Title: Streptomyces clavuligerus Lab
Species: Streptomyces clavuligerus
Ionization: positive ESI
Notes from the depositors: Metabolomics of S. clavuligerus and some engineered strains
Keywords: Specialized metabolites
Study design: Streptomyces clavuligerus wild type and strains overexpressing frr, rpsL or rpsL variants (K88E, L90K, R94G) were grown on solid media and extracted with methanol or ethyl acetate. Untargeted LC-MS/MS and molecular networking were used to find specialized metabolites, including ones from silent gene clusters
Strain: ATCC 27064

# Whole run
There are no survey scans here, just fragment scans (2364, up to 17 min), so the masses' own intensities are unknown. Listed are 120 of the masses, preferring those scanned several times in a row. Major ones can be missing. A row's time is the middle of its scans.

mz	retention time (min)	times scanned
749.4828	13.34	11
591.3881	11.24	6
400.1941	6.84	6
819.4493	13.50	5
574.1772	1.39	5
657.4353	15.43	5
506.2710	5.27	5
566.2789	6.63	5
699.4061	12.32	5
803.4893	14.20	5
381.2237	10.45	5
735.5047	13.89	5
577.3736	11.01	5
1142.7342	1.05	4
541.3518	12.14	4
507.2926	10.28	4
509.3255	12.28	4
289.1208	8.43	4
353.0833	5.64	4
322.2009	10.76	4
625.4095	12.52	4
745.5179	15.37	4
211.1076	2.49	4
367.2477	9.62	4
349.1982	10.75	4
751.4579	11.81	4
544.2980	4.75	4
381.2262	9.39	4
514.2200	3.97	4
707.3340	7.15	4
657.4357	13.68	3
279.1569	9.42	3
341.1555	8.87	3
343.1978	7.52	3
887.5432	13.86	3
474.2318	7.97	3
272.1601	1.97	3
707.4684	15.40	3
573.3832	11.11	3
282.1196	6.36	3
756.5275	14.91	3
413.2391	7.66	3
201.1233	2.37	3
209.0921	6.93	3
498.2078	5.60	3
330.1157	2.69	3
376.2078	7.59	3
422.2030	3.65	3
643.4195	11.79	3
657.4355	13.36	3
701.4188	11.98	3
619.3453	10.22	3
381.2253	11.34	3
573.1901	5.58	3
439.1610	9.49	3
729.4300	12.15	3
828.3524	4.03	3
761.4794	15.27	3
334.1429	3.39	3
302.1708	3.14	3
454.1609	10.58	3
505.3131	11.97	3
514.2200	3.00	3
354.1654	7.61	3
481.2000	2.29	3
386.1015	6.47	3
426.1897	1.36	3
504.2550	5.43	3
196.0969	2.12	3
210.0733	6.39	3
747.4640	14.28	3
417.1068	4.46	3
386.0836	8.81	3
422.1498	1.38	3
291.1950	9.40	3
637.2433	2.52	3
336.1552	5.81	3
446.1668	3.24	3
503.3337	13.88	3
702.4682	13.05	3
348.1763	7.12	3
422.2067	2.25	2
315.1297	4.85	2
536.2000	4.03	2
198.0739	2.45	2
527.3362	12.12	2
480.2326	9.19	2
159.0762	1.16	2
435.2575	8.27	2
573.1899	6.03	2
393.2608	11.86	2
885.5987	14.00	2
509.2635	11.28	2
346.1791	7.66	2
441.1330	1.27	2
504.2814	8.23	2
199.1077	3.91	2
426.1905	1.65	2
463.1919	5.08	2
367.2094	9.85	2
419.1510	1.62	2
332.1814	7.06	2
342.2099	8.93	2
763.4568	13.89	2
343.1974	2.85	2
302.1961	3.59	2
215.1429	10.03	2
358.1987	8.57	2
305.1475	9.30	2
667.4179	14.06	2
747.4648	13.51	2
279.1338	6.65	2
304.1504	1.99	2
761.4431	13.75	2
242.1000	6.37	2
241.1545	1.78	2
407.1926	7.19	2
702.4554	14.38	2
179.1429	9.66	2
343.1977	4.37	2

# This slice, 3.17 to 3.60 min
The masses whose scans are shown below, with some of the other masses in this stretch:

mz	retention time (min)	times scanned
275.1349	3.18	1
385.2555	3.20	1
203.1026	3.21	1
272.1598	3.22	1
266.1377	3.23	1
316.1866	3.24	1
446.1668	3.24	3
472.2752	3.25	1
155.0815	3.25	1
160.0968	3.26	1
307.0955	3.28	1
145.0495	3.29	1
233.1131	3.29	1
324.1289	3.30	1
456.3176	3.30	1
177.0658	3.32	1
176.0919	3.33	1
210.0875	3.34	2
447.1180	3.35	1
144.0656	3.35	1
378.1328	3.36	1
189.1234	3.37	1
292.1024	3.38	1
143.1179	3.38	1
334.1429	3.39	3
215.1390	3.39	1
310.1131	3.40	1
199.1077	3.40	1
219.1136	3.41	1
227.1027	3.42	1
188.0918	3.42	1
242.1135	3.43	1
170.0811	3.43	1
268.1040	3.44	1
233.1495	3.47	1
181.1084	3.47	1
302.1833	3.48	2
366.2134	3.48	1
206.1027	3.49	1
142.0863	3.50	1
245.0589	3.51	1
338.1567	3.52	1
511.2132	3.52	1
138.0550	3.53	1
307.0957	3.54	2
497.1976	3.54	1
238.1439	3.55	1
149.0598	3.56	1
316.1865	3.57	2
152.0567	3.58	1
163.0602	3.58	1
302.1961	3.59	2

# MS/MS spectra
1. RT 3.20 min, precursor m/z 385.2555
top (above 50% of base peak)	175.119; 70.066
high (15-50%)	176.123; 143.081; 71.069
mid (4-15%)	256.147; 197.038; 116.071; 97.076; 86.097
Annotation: [M+H]+ of C17H32N6O4; probably Ile-Pro-Arg, CCC(C)C(N)C(=O)N1CCCC1C(=O)NC(CCCN=C(N)N)C(=O)O or a near isomer. Estimated probability 0.75. Class: Polypeptides.
Peak assignments: 70.066 C4H8N+; 86.097 C5H12N+; 97.076 C5H9N2+; 116.071 C5H10NO2+; 143.081 C6H11N2O2+; 175.119 C6H15N4O2+

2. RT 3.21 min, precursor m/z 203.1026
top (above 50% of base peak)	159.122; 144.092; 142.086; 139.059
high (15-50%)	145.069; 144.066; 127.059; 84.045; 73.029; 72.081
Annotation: Tentative composition C8H15N2O4+. Another ion of the same compound would help confirm this. Some main peaks are unassigned, so the spectrum may be mixed.

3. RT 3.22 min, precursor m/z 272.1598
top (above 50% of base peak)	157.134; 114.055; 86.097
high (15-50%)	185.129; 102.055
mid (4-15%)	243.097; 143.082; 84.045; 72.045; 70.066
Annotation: Low-mass fragments fit 157.134 C8H17N2O+, 143.082 C6H11N2O2+, 114.055 C5H8NO2+, 102.055 C4H8NO2+, 86.097 C5H12N+, 84.045 C4H6NO+. Possible markers: 86.097 (leucine or isoleucine immonium). Candidate ion formulas, none certain: C12H22N3O4+ 0.11. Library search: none.

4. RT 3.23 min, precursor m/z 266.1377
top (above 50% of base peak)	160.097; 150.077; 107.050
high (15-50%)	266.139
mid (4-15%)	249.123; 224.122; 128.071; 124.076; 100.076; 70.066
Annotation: Tentative composition C14H20NO4+. This spectrum alone may not be enough to confirm it. Estimated probability 0.60.
Peak assignments: 70.066 C4H8N+; 100.076 C5H10NO+; 107.050 C7H7O+; 124.076 C7H10NO+; 128.071 C6H10NO2+; 160.097 C7H14NO3+; 266.139 C14H20NO4+ (precursor)

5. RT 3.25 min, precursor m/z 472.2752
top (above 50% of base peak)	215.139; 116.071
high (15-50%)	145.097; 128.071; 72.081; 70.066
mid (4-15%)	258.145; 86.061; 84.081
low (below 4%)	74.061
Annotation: Low-mass fragments fit 145.097 C6H13N2O2+, 128.071 C6H10NO2+, 116.071 C5H10NO2+. No formula scored well. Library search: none.

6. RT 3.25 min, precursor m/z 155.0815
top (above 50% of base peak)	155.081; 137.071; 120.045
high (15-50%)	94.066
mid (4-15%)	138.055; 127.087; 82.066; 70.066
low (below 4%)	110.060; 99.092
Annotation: Ion C7H11N2O2+, likely [M+H]+ of C7H10N2O2; structure open. Estimated probability 0.75.
Peak assignments: 70.066 C4H8N+ (loss of C3H3NO2); 82.066 C5H8N+ (loss of C2H3NO2); 94.066 C6H8N+ (loss of CH3NO2); 120.045 C7H6NO+ (loss of H2O + NH3); 127.087 C6H11N2O+ (loss of CO); 137.071 C7H9N2O+ (loss of H2O); 138.055 C7H8NO2+ (loss of NH3); 155.081 C7H11N2O2+ (precursor)

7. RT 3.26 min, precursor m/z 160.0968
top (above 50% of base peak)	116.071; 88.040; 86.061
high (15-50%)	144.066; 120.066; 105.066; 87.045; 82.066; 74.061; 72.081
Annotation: The ion is C7H14NO3+. Estimated probability 0.99.
Peak assignments: 72.081 C4H10N+ (loss of C3H4O3); 74.061 C3H8NO+ (loss of C4H6O2); 82.066 C5H8N+ (loss of C2H6O3); 86.061 C4H8NO+ (loss of C3H6O2); 87.045 C4H7O2+ (loss of C3H7NO); 88.040 C3H6NO2+ (loss of C4H8O); 116.071 C5H10NO2+ (loss of C2H4O); 120.066 C4H10NO3+ (loss of C3H4); 144.066 C6H10NO3+ (loss of CH4)

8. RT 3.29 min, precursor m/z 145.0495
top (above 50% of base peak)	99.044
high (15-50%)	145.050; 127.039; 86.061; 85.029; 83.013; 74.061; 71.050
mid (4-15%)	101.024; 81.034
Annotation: The ion is C6H9O4+. Estimated probability 1.00.
Peak assignments: 71.050 C4H7O+ (loss of C2H2O3); 81.034 C5H5O+ (loss of CH2O2 + H2O); 83.013 C4H3O2+ (loss of C2H6O2); 85.029 C4H5O2+ (loss of C2H4O2); 99.044 C5H7O2+ (loss of CH2O2); 101.024 C4H5O3+ (loss of C2H4O); 127.039 C6H7O3+ (loss of H2O); 145.050 C6H9O4+ (precursor)

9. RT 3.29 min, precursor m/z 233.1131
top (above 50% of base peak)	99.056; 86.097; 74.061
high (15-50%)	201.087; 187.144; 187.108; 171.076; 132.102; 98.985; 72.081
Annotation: Ion C9H17N2O5+, likely [M+H]+ of C9H16N2O5; structure open. Estimated probability 0.95.
Peak assignments: 72.081 C4H10N+; 74.061 C3H8NO+; 86.097 C5H12N+; 99.056 C4H7N2O+; 132.102 C6H14NO2+; 171.076 C7H11N2O3+ (loss of C2H6O2); 187.108 C8H15N2O3+ (loss of CH2O2); 201.087 C8H13N2O4+ (loss of CH4O)

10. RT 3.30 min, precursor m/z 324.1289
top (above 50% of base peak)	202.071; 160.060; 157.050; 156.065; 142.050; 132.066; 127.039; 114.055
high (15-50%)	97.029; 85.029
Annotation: Tentative composition C12H22NO9+. Estimated probability 0.81.
Peak assignments: 85.029 C4H5O2+; 97.029 C5H5O2+; 114.055 C5H8NO2+; 127.039 C6H7O3+; 132.066 C5H10NO3+; 142.050 C6H8NO3+; 156.065 C7H10NO3+; 157.050 C7H9O4+; 160.060 C6H10NO4+; 202.071 C8H12NO5+

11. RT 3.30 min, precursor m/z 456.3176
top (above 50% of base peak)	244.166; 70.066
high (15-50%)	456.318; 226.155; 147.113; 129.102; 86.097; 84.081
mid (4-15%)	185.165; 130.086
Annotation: The ion is C22H42N5O5+. Estimated probability 1.00. Class: Polypeptides.
Peak assignments: 70.066 C4H8N+; 84.081 C5H10N+; 86.097 C5H12N+; 129.102 C6H13N2O+; 130.086 C6H12NO2+; 147.113 C6H15N2O2+; 185.165 C10H21N2O+; 226.155 C11H20N3O2+; 244.166 C11H22N3O3+; 456.318 C22H42N5O5+ (precursor)

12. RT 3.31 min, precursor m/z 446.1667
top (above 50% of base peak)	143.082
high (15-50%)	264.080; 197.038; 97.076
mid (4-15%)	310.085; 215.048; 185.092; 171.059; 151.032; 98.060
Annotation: Low-mass fragments fit 143.082 C6H11N2O2+, 98.060 C5H8NO+, 97.076 C5H9N2+. No formula scored well. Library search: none.

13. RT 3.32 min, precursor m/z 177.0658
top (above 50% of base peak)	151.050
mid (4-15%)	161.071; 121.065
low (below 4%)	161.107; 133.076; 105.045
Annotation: The ion is C9H9N2O2+. Estimated probability 0.99.
Peak assignments: 121.065 C8H9O+ (loss of CN2O); 151.050 C7H7N2O2+ (loss of C2H2)

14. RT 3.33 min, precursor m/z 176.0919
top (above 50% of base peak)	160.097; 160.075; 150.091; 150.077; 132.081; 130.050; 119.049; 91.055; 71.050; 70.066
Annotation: Ion C7H14NO4+, likely [M+H]+ of C7H13NO4; structure open.

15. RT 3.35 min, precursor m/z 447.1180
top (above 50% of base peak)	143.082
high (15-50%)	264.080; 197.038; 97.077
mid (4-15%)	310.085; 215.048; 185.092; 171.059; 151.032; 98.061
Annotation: [M+H]+ of C16H22N4O9S; best candidate, uncertain: Cephamycin C, COC1(NC(=O)CCCC(N)C(=O)O)C(=O)N2C(C(=O)O)=C(COC(N)=O)CSC21. Estimated probability 0.69.
Chance of each structure for C16H22N4O9S [M+H]+: 0.69 Cephamycin C, COC1(NC(=O)CCCC(N)C(=O)O)C(=O)N2C(C(=O)O)=C(COC(N)=O)CSC21; 0.31 something else
Peak assignments: 97.077 C5H9N2+; 98.061 C5H8NO+; 143.082 C6H11N2O2+; 151.032 C7H7N2S+; 171.059 C7H11N2OS+; 185.092 C8H13N2O3+; 264.080 C12H14N3O2S+; 310.085 C13H16N3O4S+

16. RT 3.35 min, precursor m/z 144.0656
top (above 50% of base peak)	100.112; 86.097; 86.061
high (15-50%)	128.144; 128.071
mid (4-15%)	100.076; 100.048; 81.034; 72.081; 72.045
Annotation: The ion is C6H10NO3+. Some main peaks are unassigned, so the spectrum may be mixed.

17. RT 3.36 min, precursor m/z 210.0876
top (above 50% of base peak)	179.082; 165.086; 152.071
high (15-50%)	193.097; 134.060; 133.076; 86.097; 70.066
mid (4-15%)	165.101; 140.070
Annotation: Low-mass fragments fit 152.071 C8H10NO2+, 140.070 C7H10NO2+, 134.060 C8H8NO+, 133.076 C8H9N2+, 86.097 C5H12N+. Possible markers: 86.097 (leucine or isoleucine immonium). No formula scored well. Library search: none.

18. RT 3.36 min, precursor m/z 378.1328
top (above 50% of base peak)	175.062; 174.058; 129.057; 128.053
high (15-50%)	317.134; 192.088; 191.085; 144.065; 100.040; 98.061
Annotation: Tentative composition C14H24N3O7S+. Estimated probability 0.51.
Peak assignments: 98.061 C5H8NO+; 100.040 C4H6NO2+; 128.053 C6H10NS+; 129.057 C9H7N+•; 144.065 C6H10NO3+; 174.058 C7H12NO2S+; 191.085 C7H15N2O2S+; 192.088 C7H14NO5+; 317.134 C13H21N2O7+ (loss of CH3NS)

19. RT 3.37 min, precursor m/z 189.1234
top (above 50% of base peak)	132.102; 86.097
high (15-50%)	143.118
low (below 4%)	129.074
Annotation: Ion C8H17N2O3+, likely [M+H]+ of C8H16N2O3; structure open. Estimated probability 0.98. Class: Carboxylic acids and derivatives.
Chance of each structure for C8H16N2O3 [M+H]+: 0.16 Gly-Ile, CCC(C)C(NC(=O)CN)C(=O)O; 0.12 Gly-Leu, CC(C)CC(NC(=O)CN)C(=O)O; 0.72 something else
Peak assignments: 86.097 C5H12N+; 132.102 C6H14NO2+ (loss of C2H3NO); 143.118 C7H15N2O+ (loss of CH2O2)

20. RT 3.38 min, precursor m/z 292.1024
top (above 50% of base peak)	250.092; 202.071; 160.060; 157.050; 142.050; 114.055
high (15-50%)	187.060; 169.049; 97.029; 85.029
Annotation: The ion is C11H18NO8+. Estimated probability 1.00.
Peak assignments: 85.029 C4H5O2+; 97.029 C5H5O2+; 114.055 C5H8NO2+; 142.050 C6H8NO3+; 157.050 C7H9O4+; 160.060 C6H10NO4+; 169.049 C8H9O4+; 187.060 C8H11O5+; 202.071 C8H12NO5+ (loss of C3H6O3); 250.092 C9H16NO7+ (loss of C2H2O)

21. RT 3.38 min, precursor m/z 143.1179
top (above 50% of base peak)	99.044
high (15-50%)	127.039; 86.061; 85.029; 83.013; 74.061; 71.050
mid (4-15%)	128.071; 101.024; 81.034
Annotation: The ion is C7H15N2O+. May be an in-source fragment. Some main peaks are unassigned, so the spectrum may be mixed.

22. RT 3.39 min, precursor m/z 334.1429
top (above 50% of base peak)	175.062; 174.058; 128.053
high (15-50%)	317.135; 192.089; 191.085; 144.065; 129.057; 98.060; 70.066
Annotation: Low-mass fragments fit 144.065 C6H10NO3+, 98.060 C5H8NO+. No formula scored well. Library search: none.

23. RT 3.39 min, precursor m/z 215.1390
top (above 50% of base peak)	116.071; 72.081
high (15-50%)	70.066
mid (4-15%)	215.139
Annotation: [M+H]+ of C10H18N2O3; probably Valylproline, CC(C)C(N)C(=O)N1CCCC1C(=O)O or a near isomer. Estimated probability 0.76. Class: Carboxylic acids and derivatives.
Peak assignments: 70.066 C4H8N+; 72.081 C4H10N+; 116.071 C5H10NO2+ (loss of C5H9NO); 215.139 C10H19N2O3+ (precursor)

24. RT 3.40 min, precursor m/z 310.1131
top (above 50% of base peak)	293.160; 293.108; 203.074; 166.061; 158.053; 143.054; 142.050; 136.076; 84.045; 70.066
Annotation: The ion is C11H20NO9+.

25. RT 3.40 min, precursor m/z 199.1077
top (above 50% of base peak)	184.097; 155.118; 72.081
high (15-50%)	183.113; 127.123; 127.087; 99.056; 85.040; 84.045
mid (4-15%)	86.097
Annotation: The ion is C9H15N2O3+. Estimated probability 0.98.
Peak assignments: 72.081 C4H10N+; 84.045 C4H6NO+; 85.040 C3H5N2O+; 86.097 C5H12N+; 99.056 C4H7N2O+; 127.087 C6H11N2O+ (loss of C3H4O2); 127.123 C7H15N2+ (loss of C2O3); 155.118 C8H15N2O+ (loss of CO2)

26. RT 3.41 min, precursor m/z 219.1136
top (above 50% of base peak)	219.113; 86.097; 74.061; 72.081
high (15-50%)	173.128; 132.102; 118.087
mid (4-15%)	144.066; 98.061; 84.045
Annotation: Ion C12H15N2O2+, likely [M+H]+ of C12H14N2O2; structure open. Estimated probability 0.79.
Peak assignments: 72.081 C4H10N+; 74.061 C3H8NO+; 84.045 C4H6NO+; 98.061 C5H8NO+; 219.113 C12H15N2O2+ (precursor)

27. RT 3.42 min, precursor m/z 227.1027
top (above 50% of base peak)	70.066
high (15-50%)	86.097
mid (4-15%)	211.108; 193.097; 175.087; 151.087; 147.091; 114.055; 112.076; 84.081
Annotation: Ion C10H15N2O4+, likely [M+H]+ of C10H14N2O4; structure open. Estimated probability 0.84.
Peak assignments: 70.066 C4H8N+; 84.081 C5H10N+; 86.097 C5H12N+; 112.076 C6H10NO+; 114.055 C5H8NO2+; 147.091 C9H11N2+ (loss of CH4O4); 151.087 C8H11N2O+ (loss of C2H4O3)

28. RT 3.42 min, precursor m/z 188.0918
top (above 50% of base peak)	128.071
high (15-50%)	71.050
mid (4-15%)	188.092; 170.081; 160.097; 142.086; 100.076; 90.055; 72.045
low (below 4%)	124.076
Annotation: The ion is C8H14NO4+. Estimated probability 1.00.
Peak assignments: 71.050 C4H7O+; 72.045 C3H6NO+; 90.055 C3H8NO2+ (loss of C5H6O2); 100.076 C5H10NO+ (loss of C3H4O3); 128.071 C6H10NO2+ (loss of C2H4O2); 142.086 C7H12NO2+ (loss of CH2O2); 160.097 C7H14NO3+ (loss of CO); 170.081 C8H12NO3+ (loss of H2O); 188.092 C8H14NO4+ (precursor)

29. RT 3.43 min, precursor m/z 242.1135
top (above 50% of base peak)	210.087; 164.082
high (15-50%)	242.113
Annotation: Ion C10H16N3O4+, likely [M+H]+ of C10H15N3O4; structure open. Estimated probability 0.99.
Peak assignments: 164.082 C8H10N3O+ (loss of C2H6O3); 210.087 C9H12N3O3+ (loss of CH4O); 242.113 C10H16N3O4+ (precursor)

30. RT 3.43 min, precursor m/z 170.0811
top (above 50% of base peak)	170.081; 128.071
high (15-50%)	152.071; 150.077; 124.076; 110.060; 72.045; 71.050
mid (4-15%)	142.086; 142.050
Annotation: Ion C8H12NO3+, likely [M+H]+ of C8H11NO3; structure open. Estimated probability 0.80.
Peak assignments: 71.050 C4H7O+ (loss of C4H5NO2); 72.045 C3H6NO+ (loss of C5H6O2); 110.060 C6H8NO+ (loss of C2H4O2); 124.076 C7H10NO+ (loss of CH2O2); 128.071 C6H10NO2+ (loss of C2H2O); 142.050 C6H8NO3+ (loss of C2H4); 142.086 C7H12NO2+ (loss of CO); 152.071 C8H10NO2+ (loss of H2O); 170.081 C8H12NO3+ (precursor)

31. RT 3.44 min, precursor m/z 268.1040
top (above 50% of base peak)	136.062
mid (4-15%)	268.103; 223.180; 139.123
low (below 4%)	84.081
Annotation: [M+H]+ of C10H13N5O4; best candidate, uncertain: Adenosine, Nc1ncnc2c1ncn2C1OC(CO)C(O)C1O. Estimated probability 0.53.
Chance of each structure for C10H13N5O4 [M+H]+: 0.53 Adenosine, Nc1ncnc2c1ncn2C1OC(CO)C(O)C1O; 0.47 something else
Peak assignments: 136.062 C5H6N5+; 268.103 C10H14N5O4+ (precursor)

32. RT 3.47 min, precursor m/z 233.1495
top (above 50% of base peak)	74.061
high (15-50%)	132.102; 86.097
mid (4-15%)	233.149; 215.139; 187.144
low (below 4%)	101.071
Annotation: Ion C10H21N2O4+, likely [M+H]+ of C10H20N2O4; structure open. Estimated probability 0.99.
Peak assignments: 74.061 C3H8NO+; 86.097 C5H12N+; 132.102 C6H14NO2+; 187.144 C9H19N2O2+ (loss of CH2O2); 215.139 C10H19N2O3+ (loss of H2O); 233.149 C10H21N2O4+ (precursor)

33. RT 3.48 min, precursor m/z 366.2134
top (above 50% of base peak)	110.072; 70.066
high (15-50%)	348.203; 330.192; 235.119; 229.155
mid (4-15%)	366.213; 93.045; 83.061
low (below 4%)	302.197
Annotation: Ion C17H28N5O4+, likely [M+H]+ of C17H27N5O4; structure open. Estimated probability 1.00.
Chance of each structure for C17H27N5O4 [M+H]+: 0.28 CC(C)CC(NC(=O)C1CCCN1C(=O)C(N)Cc1cnc[nH]1)C(=O)O; 0.17 CCC(C)C(NC(=O)C1CCCN1C(=O)C(N)Cc1cnc[nH]1)C(=O)O; 0.55 something else
Peak assignments: 70.066 C4H8N+; 83.061 C4H7N2+; 93.045 C5H5N2+; 110.072 C5H8N3+; 229.155 C11H21N2O3+; 235.119 C11H15N4O2+; 330.192 C17H24N5O2+ (loss of 2 H2O); 348.203 C17H26N5O3+ (loss of H2O); 366.213 C17H28N5O4+ (precursor)

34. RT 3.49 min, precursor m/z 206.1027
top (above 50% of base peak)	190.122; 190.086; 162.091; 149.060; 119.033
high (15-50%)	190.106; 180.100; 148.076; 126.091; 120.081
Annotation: Tentative composition C8H16NO5+. Another ion of the same compound would help confirm this. Some main peaks are unassigned, so the spectrum may be mixed.

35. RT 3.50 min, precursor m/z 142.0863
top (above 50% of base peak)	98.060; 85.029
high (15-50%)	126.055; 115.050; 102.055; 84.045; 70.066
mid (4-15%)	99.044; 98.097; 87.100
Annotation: The ion is C7H12NO2+. Estimated probability 0.94.
Peak assignments: 70.066 C4H8N+ (loss of C3H4O2); 84.045 C4H6NO+ (loss of C3H6O); 85.029 C4H5O2+ (loss of C3H7N); 98.060 C5H8NO+ (loss of C2H4O); 98.097 C6H12N+ (loss of CO2); 99.044 C5H7O2+ (loss of C2H5N); 102.055 C4H8NO2+ (loss of C3H4); 126.055 C6H8NO2+ (loss of CH4)

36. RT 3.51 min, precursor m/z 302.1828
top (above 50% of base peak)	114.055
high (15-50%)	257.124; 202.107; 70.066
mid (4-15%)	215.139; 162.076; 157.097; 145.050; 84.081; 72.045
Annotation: Losses from the precursor: C2H7N to 257.124. Low-mass fragments fit 157.097 C7H13N2O2+, 114.055 C5H8NO2+, 84.081 C5H10N+. No formula scored well. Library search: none.

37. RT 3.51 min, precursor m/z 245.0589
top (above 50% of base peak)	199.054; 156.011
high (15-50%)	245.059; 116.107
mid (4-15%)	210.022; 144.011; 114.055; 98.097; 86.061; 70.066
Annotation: Ion C9H13N2O4S+, likely [M+H]+ of C9H12N2O4S; structure open. Estimated probability 0.94. Class: Carboxylic acids and derivatives.
Peak assignments: 70.066 C4H8N+; 86.061 C4H8NO+; 98.097 C6H12N+; 114.055 C5H8NO2+; 144.011 C5H6NO2S+; 156.011 C6H6NO2S+ (loss of C3H7NO2); 199.054 C8H11N2O2S+ (loss of CH2O2); 210.022 C9H8NO3S+ (loss of H2O + NH3); 245.059 C9H13N2O4S+ (precursor)

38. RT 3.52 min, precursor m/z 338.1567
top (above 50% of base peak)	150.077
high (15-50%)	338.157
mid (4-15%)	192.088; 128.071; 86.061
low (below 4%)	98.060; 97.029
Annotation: Ion C13H20N7O4+, likely [M+H]+ of C13H19N7O4; structure open. Estimated probability 0.82. Class: Purine nucleosides.
Peak assignments: 86.061 C4H8NO+; 128.071 C6H10NO2+; 150.077 C6H8N5+; 192.088 C8H10N5O+; 338.157 C13H20N7O4+ (precursor)

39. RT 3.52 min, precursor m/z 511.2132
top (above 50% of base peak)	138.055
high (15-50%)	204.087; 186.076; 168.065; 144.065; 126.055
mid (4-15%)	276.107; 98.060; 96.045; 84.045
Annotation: The ion is C20H35N2O13+. Estimated probability 1.00. Class: Organooxygen compounds.
Peak assignments: 84.045 C4H6NO+; 96.045 C5H6NO+; 98.060 C5H8NO+; 126.055 C6H8NO2+; 138.055 C7H8NO2+; 144.065 C6H10NO3+; 168.065 C8H10NO3+; 186.076 C8H12NO4+; 204.087 C8H14NO5+; 276.107 C11H18NO7+

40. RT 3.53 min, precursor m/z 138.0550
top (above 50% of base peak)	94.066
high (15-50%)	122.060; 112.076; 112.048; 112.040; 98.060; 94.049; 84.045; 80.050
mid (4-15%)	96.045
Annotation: The ion is C7H8NO2+. May be an in-source fragment. Estimated probability 0.94.
Peak assignments: 80.050 C5H6N+ (loss of C2H2O2); 84.045 C4H6NO+ (loss of C3H2O); 94.066 C6H8N+ (loss of CO2); 96.045 C5H6NO+ (loss of C2H2O); 112.040 C5H6NO2+ (loss of C2H2)

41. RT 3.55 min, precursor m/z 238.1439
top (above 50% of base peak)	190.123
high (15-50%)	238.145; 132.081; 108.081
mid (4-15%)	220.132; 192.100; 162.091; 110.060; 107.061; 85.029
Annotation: Ion C13H20NO3+, likely [M+H]+ of C13H19NO3; structure open. Estimated probability 0.84.
Peak assignments: 85.029 C4H5O2+; 108.081 C7H10N+; 110.060 C6H8NO+; 132.081 C9H10N+; 162.091 C10H12NO+ (loss of C3H8O2); 190.123 C12H16NO+ (loss of CH4O2); 238.145 C13H20NO3+ (precursor)

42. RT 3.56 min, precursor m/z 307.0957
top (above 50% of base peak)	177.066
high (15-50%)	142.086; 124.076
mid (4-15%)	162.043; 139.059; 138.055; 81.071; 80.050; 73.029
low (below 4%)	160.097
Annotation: Ion C11H19N2O6S+, likely [M+H]+ of C11H18N2O6S; structure open. Estimated probability 0.81. Class: Carboxylic acids and derivatives. This scan alone may not settle the call.
Peak assignments: 73.029 C3H5O2+; 80.050 C5H6N+; 81.071 C6H9+; 124.076 C7H10NO+; 138.055 C7H8NO2+; 139.059 C8H11S+; 142.086 C7H12NO2+; 177.066 C9H9N2O2+

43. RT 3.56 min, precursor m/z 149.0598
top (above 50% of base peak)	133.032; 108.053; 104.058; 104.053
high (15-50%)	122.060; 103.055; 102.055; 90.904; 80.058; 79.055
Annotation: Ion C9H9O2+, likely [M+H]+ of C9H8O2; structure open. Some main peaks are unassigned, so the spectrum may be mixed.

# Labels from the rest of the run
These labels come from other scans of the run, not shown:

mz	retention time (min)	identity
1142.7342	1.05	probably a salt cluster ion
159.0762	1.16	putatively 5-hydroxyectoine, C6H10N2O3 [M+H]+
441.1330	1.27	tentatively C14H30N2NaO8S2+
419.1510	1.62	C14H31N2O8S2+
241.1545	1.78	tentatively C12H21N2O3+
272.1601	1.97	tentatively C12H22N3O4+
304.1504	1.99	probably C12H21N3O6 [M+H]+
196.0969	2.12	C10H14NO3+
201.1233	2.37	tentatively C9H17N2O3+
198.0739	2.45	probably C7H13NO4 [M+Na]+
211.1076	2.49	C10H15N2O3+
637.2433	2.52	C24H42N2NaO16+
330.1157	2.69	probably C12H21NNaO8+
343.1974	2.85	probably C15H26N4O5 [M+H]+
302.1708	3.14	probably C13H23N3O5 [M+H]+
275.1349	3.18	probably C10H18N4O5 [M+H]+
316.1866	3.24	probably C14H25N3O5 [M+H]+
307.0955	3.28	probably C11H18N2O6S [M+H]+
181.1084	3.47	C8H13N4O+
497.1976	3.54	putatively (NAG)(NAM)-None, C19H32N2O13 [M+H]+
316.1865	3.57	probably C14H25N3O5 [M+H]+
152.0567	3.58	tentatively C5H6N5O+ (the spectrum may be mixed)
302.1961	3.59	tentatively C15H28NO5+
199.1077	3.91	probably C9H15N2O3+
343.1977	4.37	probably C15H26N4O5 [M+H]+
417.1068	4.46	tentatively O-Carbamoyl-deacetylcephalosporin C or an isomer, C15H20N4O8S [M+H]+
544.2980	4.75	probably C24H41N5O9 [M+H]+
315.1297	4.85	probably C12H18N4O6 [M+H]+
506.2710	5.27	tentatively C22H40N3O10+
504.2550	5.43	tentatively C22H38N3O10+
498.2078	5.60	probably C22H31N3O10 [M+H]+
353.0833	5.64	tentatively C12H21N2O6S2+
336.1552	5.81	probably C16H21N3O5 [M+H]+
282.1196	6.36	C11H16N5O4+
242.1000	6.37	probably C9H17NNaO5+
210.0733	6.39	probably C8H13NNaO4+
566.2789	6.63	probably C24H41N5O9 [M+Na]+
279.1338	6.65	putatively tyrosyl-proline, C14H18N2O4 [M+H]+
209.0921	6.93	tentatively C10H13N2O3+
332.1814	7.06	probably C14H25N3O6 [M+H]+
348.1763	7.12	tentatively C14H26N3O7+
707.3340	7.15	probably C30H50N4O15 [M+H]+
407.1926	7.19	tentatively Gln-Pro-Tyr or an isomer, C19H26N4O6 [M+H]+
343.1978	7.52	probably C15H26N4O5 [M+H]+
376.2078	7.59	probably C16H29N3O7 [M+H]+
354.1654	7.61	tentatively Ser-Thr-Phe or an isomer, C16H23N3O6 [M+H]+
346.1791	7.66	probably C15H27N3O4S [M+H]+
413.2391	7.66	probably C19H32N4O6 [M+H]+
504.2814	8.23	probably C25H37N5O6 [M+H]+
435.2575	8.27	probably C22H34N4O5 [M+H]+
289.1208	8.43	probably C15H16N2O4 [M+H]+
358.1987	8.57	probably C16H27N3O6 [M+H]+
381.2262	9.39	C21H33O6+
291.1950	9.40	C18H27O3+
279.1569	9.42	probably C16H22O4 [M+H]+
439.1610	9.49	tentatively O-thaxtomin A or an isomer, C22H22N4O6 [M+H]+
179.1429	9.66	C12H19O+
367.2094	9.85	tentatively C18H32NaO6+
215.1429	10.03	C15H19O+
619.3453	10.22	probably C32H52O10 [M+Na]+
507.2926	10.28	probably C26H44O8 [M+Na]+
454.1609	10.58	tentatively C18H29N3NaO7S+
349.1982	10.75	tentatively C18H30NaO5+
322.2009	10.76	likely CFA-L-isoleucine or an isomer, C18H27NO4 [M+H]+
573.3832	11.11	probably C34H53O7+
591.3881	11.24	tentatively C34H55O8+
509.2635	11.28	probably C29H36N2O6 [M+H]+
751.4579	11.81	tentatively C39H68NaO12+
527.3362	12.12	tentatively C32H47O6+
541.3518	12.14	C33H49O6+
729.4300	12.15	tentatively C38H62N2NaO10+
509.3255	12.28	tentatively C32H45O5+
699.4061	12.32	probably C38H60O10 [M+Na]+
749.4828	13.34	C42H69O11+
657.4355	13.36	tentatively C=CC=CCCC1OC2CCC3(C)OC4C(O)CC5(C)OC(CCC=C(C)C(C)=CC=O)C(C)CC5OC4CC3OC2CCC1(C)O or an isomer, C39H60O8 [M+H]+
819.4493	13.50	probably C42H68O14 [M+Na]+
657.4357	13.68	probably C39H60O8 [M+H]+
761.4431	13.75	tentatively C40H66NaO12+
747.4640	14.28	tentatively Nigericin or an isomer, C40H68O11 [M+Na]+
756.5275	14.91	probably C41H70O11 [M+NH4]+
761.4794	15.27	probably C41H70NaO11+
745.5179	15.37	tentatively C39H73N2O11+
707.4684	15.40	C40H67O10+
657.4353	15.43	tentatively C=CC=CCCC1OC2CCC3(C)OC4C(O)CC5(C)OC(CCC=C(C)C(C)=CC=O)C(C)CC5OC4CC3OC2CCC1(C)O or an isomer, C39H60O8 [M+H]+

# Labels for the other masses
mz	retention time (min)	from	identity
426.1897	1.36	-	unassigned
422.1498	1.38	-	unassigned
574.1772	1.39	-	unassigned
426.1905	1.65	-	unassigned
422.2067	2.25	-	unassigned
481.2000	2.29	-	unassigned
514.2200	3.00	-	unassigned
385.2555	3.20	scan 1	likely Ile-Pro-Arg or an isomer, C17H32N6O4 [M+H]+
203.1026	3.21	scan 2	tentatively C8H15N2O4+ (the spectrum may be mixed)
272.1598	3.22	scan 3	unassigned
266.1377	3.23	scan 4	tentatively C14H20NO4+
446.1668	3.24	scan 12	unassigned
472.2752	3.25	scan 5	unassigned
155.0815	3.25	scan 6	probably C7H10N2O2 [M+H]+
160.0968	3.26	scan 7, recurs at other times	C7H14NO3+ (perhaps background, or a peak's tail)
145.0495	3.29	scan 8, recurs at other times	C6H9O4+ (perhaps background, or a peak's tail)
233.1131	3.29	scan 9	probably C9H16N2O5 [M+H]+
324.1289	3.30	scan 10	tentatively C12H22NO9+
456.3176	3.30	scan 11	C22H42N5O5+
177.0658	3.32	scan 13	C9H9N2O2+
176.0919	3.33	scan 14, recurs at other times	probably C7H13NO4 [M+H]+ (perhaps background, or a peak's tail)
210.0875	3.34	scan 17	unassigned
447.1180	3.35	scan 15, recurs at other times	tentatively Cephamycin C, C16H22N4O9S [M+H]+ (perhaps background, or a peak's tail)
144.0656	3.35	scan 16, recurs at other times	probably C6H10NO3+ (the spectrum may be mixed) (perhaps background, or a peak's tail)
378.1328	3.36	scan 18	tentatively C14H24N3O7S+
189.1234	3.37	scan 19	probably C8H16N2O3 [M+H]+
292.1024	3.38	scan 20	C11H18NO8+
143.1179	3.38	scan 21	probably C7H15N2O+ (the spectrum may be mixed)
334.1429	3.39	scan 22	unassigned
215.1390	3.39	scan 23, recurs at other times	likely Valylproline or an isomer, C10H18N2O3 [M+H]+ (perhaps background, or a peak's tail)
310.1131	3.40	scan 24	probably C11H20NO9+
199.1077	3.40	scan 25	C9H15N2O3+
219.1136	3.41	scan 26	probably C12H14N2O2 [M+H]+
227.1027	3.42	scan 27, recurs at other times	probably C10H14N2O4 [M+H]+ (perhaps background, or a peak's tail)
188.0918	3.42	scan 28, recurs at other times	C8H14NO4+ (perhaps background, or a peak's tail)
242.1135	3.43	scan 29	probably C10H15N3O4 [M+H]+
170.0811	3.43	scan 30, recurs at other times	probably C8H11NO3 [M+H]+ (perhaps background, or a peak's tail)
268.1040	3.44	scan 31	tentatively Adenosine, C10H13N5O4 [M+H]+
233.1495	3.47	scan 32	probably C10H20N2O4 [M+H]+
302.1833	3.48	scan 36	unassigned
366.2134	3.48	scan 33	probably C17H27N5O4 [M+H]+
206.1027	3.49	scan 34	tentatively C8H16NO5+ (the spectrum may be mixed)
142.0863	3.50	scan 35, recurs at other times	C7H12NO2+ (perhaps background, or a peak's tail)
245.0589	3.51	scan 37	probably C9H12N2O4S [M+H]+
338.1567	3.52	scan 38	probably C13H19N7O4 [M+H]+
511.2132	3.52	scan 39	C20H35N2O13+
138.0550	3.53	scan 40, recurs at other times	C7H8NO2+ (perhaps background, or a peak's tail)
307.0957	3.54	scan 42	probably C11H18N2O6S [M+H]+
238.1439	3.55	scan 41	probably C13H19NO3 [M+H]+
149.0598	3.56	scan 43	probably C9H8O2 [M+H]+ (the spectrum may be mixed)
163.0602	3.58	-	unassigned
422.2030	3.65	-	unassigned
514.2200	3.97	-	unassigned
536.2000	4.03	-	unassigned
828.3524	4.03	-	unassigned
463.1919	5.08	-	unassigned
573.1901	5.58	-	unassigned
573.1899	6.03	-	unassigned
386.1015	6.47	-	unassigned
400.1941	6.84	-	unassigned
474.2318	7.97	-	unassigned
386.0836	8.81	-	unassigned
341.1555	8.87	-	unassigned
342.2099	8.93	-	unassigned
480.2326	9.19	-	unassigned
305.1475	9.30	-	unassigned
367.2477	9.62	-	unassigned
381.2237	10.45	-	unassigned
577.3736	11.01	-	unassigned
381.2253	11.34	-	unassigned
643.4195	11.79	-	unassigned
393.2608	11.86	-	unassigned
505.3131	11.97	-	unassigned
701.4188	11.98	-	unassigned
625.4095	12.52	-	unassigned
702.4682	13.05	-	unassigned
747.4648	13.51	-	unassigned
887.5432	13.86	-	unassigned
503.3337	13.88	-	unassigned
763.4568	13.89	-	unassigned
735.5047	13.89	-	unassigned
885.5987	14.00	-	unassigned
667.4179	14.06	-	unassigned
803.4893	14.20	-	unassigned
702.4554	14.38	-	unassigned